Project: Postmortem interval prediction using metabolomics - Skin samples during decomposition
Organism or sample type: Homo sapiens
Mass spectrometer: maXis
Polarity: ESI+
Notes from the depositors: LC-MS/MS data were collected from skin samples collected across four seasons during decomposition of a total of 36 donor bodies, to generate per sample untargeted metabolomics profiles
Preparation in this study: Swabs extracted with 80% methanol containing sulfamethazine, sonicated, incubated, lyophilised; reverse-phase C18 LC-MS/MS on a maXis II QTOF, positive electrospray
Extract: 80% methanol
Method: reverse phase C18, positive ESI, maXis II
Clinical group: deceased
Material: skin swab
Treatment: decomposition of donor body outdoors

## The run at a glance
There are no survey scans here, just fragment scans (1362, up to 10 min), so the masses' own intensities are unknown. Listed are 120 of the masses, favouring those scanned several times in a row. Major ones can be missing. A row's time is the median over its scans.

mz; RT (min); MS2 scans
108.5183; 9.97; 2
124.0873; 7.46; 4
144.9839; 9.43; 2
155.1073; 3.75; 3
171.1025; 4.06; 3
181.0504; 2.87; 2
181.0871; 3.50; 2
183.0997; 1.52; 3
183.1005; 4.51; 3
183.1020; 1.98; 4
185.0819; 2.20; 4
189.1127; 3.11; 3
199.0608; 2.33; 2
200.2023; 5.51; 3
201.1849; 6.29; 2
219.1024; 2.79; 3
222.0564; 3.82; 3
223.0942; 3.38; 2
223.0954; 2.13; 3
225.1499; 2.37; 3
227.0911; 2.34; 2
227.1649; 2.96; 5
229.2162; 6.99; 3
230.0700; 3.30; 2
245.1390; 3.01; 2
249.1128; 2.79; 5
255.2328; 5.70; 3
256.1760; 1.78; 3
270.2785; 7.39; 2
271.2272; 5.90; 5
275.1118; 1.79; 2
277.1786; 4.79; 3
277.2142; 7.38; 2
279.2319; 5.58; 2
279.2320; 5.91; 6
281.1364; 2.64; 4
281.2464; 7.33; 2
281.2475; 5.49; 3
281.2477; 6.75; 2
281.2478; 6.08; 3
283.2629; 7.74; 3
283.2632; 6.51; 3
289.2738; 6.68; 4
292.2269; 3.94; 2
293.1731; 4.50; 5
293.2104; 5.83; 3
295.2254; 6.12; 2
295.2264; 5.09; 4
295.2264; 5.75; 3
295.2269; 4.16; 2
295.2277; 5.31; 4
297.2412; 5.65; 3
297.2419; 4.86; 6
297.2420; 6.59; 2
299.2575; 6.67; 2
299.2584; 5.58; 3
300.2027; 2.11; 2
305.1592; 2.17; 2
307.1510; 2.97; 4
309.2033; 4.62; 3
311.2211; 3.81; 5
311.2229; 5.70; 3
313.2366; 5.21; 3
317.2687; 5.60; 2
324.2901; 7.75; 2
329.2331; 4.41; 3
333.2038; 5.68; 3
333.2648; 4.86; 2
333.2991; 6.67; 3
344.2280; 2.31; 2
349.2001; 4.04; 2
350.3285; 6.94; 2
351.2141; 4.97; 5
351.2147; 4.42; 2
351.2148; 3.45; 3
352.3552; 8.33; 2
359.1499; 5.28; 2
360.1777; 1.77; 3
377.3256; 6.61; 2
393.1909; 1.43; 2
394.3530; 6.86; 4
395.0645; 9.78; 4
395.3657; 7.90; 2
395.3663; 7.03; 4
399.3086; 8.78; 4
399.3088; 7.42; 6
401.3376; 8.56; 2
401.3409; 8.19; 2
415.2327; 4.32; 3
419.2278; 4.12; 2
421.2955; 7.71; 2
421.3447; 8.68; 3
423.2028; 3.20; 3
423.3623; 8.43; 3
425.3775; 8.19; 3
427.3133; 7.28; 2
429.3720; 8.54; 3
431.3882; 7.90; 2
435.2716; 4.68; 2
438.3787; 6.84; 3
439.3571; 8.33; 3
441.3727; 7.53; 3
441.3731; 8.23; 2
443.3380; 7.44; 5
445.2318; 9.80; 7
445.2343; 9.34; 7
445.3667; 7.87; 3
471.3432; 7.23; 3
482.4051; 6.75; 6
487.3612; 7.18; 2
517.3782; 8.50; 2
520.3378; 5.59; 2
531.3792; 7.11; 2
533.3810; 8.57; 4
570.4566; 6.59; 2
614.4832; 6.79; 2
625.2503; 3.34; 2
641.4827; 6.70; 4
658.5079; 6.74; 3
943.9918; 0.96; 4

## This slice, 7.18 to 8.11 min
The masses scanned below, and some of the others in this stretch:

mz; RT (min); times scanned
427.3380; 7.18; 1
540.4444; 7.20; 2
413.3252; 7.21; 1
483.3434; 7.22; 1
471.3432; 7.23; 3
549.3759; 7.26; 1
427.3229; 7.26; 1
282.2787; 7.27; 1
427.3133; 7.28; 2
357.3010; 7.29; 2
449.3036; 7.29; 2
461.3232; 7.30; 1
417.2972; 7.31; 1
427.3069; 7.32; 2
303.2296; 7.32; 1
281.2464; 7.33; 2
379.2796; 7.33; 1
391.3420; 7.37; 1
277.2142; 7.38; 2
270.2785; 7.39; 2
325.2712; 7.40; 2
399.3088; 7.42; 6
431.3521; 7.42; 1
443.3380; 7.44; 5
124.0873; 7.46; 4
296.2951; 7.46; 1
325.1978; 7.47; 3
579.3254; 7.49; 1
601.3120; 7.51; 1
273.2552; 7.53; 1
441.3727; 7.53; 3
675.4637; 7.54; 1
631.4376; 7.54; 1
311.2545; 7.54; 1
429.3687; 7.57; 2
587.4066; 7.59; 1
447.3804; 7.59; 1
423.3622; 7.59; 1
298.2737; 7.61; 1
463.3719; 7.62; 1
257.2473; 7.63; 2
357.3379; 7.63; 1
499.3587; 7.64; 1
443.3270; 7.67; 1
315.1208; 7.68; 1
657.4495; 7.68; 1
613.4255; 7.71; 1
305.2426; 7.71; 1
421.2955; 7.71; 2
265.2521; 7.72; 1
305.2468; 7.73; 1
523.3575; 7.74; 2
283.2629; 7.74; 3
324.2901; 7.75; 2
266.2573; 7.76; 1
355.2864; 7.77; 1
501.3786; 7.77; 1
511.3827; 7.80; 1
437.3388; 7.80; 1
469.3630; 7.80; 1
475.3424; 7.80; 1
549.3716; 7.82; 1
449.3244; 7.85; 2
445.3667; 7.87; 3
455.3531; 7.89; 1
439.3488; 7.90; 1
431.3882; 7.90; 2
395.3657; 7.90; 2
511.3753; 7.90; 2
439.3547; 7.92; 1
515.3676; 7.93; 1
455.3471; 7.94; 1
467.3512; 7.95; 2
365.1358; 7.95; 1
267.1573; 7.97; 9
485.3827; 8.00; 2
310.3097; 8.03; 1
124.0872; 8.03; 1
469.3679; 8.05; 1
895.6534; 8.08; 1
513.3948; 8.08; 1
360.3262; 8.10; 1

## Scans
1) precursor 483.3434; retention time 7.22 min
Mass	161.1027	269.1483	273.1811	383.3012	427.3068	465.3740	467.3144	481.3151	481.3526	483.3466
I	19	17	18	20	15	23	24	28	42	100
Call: Ion formula probably C29H48NaO4+. This ion alone may not settle the call. Some main peaks are unassigned, so the spectrum may be mixed.

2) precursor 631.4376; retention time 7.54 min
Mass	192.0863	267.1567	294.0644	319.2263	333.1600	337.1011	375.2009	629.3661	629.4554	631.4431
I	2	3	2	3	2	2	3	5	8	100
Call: Ion formula probably C32H64NaO10+. This ion alone may not settle the call.

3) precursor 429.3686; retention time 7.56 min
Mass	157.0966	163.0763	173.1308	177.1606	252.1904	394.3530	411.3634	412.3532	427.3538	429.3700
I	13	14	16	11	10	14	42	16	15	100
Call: Ion formula probably C29H49O2+. This scan alone may not settle the call.

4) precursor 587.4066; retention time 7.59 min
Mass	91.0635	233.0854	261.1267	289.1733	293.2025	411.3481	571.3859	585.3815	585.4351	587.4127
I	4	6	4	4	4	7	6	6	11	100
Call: Ion formula probably C30H60NaO9+. This ion alone may not settle the call.

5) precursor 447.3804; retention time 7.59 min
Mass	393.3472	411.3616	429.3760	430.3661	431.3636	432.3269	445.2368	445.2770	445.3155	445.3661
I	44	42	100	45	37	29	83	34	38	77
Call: Ion formula probably C29H51O3+. Some main peaks are unassigned, so the spectrum may be mixed.

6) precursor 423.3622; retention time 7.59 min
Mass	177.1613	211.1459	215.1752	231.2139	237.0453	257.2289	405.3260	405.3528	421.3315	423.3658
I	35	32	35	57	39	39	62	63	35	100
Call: Ion formula probably C30H47O+. Some main peaks are unassigned, so the spectrum may be mixed.

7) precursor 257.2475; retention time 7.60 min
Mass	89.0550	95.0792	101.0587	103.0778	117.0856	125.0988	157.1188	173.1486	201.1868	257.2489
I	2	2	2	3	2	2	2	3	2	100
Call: The ion is C16H33O2+. This scan alone may not settle the call.

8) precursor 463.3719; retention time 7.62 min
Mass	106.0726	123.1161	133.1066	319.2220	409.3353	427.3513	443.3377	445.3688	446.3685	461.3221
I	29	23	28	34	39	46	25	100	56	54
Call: Losses from the precursor: 2 H2O to 427.3513.

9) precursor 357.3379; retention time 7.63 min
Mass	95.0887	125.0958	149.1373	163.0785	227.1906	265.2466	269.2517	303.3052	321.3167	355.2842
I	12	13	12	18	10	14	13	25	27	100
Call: Ion formula probably C22H45O3+. This scan alone may not settle the call. Some main peaks are unassigned, so the spectrum may be mixed.

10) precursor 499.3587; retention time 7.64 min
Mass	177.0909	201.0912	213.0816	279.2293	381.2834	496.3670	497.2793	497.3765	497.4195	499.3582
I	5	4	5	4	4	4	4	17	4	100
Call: Ion formula probably C26H52NaO7+. This ion alone may not settle the call.

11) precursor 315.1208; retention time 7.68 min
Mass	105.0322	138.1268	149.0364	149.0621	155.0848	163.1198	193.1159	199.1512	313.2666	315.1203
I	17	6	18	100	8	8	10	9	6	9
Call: [M+H]+ of C18H18O5, probably Diethylene glycol dibenzoate, O=C(OCCOCCOC(=O)c1ccccc1)c1ccccc1. Some main peaks are unassigned, so the spectrum may be mixed.

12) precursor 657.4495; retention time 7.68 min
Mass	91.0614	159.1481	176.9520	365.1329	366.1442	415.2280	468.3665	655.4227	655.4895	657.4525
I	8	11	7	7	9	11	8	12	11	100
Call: Ion formula probably C34H66NaO10+. This ion alone may not settle the call.

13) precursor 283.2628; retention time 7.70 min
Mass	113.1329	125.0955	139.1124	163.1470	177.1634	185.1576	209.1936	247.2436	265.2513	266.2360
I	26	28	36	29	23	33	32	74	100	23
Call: Tentatively the lipid FA 18:1 (C18H34O2, [M+H]+).
Peaks: 265.2513 C18H33O+ (loss of H2O); 247.2436 C18H31+ (loss of 2 H2O); 139.1124 C9H15O+ (loss of C9H20O); 125.0955 C8H13O+ (loss of C10H22O); 113.1329 C8H17+ (loss of C10H18O2)

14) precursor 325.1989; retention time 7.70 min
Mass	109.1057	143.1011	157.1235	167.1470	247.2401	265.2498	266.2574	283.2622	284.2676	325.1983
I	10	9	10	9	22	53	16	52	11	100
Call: Unassigned.

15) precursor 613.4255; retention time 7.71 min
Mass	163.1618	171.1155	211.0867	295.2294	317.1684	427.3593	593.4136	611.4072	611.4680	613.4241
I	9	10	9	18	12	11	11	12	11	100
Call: Ion formula probably C32H62NaO9+. This ion alone may not settle the call.

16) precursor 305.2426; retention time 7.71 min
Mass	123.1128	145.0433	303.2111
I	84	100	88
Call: Elutes with scan 13, and the two masses fit one molecule, C18H34O2, as [M+H]+ there and [M+Na]+ here. The ion is then C18H34NaO2+.

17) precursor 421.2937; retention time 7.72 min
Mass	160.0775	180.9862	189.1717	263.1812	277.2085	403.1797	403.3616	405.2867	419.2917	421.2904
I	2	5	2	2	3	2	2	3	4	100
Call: Ion formula probably C23H42NaO5+. This ion alone may not settle the call.

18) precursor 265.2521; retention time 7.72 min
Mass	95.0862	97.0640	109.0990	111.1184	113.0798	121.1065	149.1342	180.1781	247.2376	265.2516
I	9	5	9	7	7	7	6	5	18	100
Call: Elutes with scan 13, and the two masses fit one molecule, C18H34O2, as [M+H]+ there and [M+H-H2O]+ here. That would make the ion C18H33O+.

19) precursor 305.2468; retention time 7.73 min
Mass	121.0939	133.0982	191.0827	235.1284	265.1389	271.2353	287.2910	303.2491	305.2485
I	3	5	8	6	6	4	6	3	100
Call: Elutes with scan 13, and together they fit one molecule, C18H34O2, as [M+H]+ there and [M+Na]+ here. So this ion is probably C18H34NaO2+.

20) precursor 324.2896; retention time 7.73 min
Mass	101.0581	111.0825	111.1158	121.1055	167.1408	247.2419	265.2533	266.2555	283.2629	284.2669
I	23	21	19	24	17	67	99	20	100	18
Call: Ion formula probably C20H38NO2+. This scan alone may not settle the call.
Peaks: 283.2629 C18H35O2+ (loss of C2H3N); 265.2533 C18H33O+ (loss of C2H5NO); 247.2419 C18H31+ (loss of C2H7NO2); 111.1158 C8H15+; 101.0581 C5H9O2+

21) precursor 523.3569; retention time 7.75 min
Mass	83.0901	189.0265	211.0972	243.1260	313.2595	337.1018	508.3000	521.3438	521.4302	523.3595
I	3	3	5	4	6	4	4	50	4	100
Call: The ion is C28H52NaO7+. This ion alone may not settle the call.

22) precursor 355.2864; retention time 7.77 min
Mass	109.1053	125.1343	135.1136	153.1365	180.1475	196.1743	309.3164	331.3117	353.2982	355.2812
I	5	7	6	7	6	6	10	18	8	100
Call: Ion formula probably C21H39O4+. This scan alone may not settle the call.

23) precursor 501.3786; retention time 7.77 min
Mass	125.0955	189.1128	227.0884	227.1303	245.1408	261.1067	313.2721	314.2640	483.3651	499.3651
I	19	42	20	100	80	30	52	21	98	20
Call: Ion formula probably C28H53O7+.
Peaks: 483.3651 C28H51O6+ (loss of H2O); 313.2721 C19H37O3+ (loss of C9H16O4); 245.1408 C12H21O5+; 227.1303 C12H19O4+; 189.1128 C9H17O4+; 125.0955 C8H13O+

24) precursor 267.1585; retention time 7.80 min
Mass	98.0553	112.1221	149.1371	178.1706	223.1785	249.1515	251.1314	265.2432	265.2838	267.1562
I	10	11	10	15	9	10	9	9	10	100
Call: Ion formula probably C15H23O4+. This scan alone may not settle the call.

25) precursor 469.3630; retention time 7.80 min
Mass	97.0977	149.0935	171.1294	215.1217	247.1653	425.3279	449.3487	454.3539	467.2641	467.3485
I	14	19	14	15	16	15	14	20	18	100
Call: Ion formula probably C31H49O3+. This scan alone may not settle the call.

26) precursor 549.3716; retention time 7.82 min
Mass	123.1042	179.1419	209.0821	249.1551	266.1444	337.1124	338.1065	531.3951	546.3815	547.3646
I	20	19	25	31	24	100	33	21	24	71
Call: The ion is C30H54NaO7+. This ion alone may not settle the call.

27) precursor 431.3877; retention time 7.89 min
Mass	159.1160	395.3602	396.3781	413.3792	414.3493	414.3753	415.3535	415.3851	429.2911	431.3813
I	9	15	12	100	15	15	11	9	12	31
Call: Ion formula probably C29H51O2+.
Peaks: 415.3535 C28H47O2+ (loss of CH4); 413.3792 C29H49O+ (loss of H2O); 159.1160 C12H15+

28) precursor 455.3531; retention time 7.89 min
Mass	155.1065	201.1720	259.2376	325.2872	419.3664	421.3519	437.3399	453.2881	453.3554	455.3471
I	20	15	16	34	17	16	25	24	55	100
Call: Ion formula probably C30H47O3+. This scan alone may not settle the call.

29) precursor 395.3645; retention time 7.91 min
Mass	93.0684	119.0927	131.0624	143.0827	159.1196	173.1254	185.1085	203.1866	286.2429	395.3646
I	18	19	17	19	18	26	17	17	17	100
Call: Ion formula probably C29H47+. This scan alone may not settle the call. Some main peaks are unassigned, so the spectrum may be mixed.

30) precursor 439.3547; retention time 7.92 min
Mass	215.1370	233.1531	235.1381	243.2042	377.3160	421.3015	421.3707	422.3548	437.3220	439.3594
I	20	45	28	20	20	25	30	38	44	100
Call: Ion formula probably C30H47O2+. This scan alone may not settle the call. Some main peaks are unassigned, so the spectrum may be mixed.

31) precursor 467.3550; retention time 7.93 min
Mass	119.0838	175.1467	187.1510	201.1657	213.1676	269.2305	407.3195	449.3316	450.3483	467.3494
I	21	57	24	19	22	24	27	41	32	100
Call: Ion formula probably C31H47O3+. Possibly formed in the source. Some main peaks are unassigned, so the spectrum may be mixed.

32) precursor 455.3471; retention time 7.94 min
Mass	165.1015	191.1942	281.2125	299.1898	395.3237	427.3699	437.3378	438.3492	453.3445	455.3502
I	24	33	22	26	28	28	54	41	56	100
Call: Ion formula probably C30H47O3+. This scan alone may not settle the call. Some main peaks are unassigned, so the spectrum may be mixed.

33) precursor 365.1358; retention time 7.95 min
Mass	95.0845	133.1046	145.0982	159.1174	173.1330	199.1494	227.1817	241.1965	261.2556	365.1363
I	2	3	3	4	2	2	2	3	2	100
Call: The ion is C20H22NaO5+. This ion alone may not settle the call.

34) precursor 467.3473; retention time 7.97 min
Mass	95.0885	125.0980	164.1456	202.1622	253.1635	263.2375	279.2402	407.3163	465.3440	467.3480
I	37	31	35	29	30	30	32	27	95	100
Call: Ion formula probably C29H48NaO3+. This ion alone may not settle the call. Some main peaks are unassigned, so the spectrum may be mixed.

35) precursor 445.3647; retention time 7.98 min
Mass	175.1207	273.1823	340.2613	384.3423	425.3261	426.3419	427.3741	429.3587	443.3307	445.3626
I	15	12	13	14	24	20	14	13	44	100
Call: Ion formula probably C29H49O3+. This scan alone may not settle the call. Some main peaks are unassigned, so the spectrum may be mixed.

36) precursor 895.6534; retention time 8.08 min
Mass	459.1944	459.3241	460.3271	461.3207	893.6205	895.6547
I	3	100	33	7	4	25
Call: Ion formula probably C60H88NaO4+.

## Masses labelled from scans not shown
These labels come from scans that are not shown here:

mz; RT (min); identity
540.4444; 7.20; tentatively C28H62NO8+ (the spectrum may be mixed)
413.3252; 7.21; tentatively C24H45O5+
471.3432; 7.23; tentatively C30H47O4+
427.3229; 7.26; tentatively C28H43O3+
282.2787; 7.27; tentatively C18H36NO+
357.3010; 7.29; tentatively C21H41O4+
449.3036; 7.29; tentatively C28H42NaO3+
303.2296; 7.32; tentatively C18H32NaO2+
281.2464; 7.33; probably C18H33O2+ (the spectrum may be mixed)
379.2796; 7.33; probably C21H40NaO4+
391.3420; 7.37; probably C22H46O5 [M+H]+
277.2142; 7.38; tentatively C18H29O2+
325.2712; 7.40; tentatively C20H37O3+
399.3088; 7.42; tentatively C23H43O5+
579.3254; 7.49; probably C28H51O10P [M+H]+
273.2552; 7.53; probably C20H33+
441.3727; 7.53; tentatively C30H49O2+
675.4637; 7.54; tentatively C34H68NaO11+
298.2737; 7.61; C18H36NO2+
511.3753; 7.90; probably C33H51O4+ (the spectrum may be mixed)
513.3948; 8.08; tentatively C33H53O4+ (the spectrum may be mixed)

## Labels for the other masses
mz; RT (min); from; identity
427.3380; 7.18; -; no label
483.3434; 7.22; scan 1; tentatively C29H48NaO4+ (the spectrum may be mixed)
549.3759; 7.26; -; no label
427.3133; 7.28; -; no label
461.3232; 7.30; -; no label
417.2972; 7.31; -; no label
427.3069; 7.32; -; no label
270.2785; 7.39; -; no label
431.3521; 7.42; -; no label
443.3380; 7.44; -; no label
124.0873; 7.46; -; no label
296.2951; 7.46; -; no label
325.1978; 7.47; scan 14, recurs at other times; no label (perhaps background, or a peak's tail)
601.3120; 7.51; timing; probably [M+Na]+ of the molecule that gives 579.3254 (C28H51O10P)
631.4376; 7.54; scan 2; tentatively C32H64NaO10+
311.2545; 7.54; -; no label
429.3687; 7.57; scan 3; tentatively C29H49O2+
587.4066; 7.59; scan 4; tentatively C30H60NaO9+
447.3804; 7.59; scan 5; tentatively C29H51O3+ (the spectrum may be mixed)
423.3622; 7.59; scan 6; tentatively C30H47O+ (the spectrum may be mixed)
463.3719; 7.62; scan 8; no label
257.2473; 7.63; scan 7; probably C16H33O2+
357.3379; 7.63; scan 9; tentatively C22H45O3+ (the spectrum may be mixed)
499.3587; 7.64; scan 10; tentatively C26H52NaO7+
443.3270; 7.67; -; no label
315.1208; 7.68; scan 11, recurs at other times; likely Diethylene glycol dibenzoate, C18H18O5 [M+H]+ (the spectrum may be mixed), usually a lab contaminant (perhaps background, or a peak's tail)
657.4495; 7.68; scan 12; tentatively C34H66NaO10+
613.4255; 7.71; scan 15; tentatively C32H62NaO9+
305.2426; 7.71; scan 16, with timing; probably [M+Na]+ of the molecule that gives 283.2629 (tentatively FA 18:1)
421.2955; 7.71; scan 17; tentatively C23H42NaO5+
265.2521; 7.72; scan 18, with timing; probably [M+H-H2O]+ of the molecule that gives 283.2629 (tentatively FA 18:1)
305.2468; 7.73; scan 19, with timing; probably [M+Na]+ of the molecule that gives 283.2629 (tentatively FA 18:1)
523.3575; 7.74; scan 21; probably C28H52NaO7+
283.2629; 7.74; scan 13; tentatively FA 18:1, C18H34O2 [M+H]+
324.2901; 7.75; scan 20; tentatively C20H38NO2+
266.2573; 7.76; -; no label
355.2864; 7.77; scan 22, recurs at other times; tentatively C21H39O4+ (perhaps background, or a peak's tail)
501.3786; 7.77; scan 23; tentatively C28H53O7+
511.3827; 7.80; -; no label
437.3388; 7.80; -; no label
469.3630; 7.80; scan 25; tentatively C31H49O3+
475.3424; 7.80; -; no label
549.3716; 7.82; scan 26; probably C30H54NaO7+
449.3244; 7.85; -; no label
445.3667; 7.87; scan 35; tentatively C29H49O3+ (the spectrum may be mixed)
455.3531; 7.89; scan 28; tentatively C30H47O3+
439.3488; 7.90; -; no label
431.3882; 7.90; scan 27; tentatively C29H51O2+
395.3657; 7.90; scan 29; tentatively C29H47+ (the spectrum may be mixed)
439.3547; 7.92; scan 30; tentatively C30H47O2+ (the spectrum may be mixed)
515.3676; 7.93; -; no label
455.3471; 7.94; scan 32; tentatively C30H47O3+ (the spectrum may be mixed)
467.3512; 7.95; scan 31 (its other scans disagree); tentatively C31H47O3+ (the spectrum may be mixed)
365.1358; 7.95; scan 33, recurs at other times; probably C20H22NaO5+ (perhaps background, or a peak's tail)
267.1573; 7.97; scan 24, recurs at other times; tentatively C15H23O4+ (perhaps background, or a peak's tail)
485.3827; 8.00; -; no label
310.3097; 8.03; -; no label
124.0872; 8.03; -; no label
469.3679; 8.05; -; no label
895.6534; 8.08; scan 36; tentatively C60H88NaO4+
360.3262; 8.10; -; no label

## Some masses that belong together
- At 7.49 min, 2 masses probably come from one molecule, C28H51O10P: 579.3254 [M+H]+ and 601.3120 [M+Na]+.
- At 7.74 min, 4 masses probably come from one molecule, tentatively FA 18:1 (C18H34O2): 283.2629 [M+H]+, 305.2426 [M+Na]+, 305.2468 [M+Na]+ and 265.2521 [M+H-H2O]+.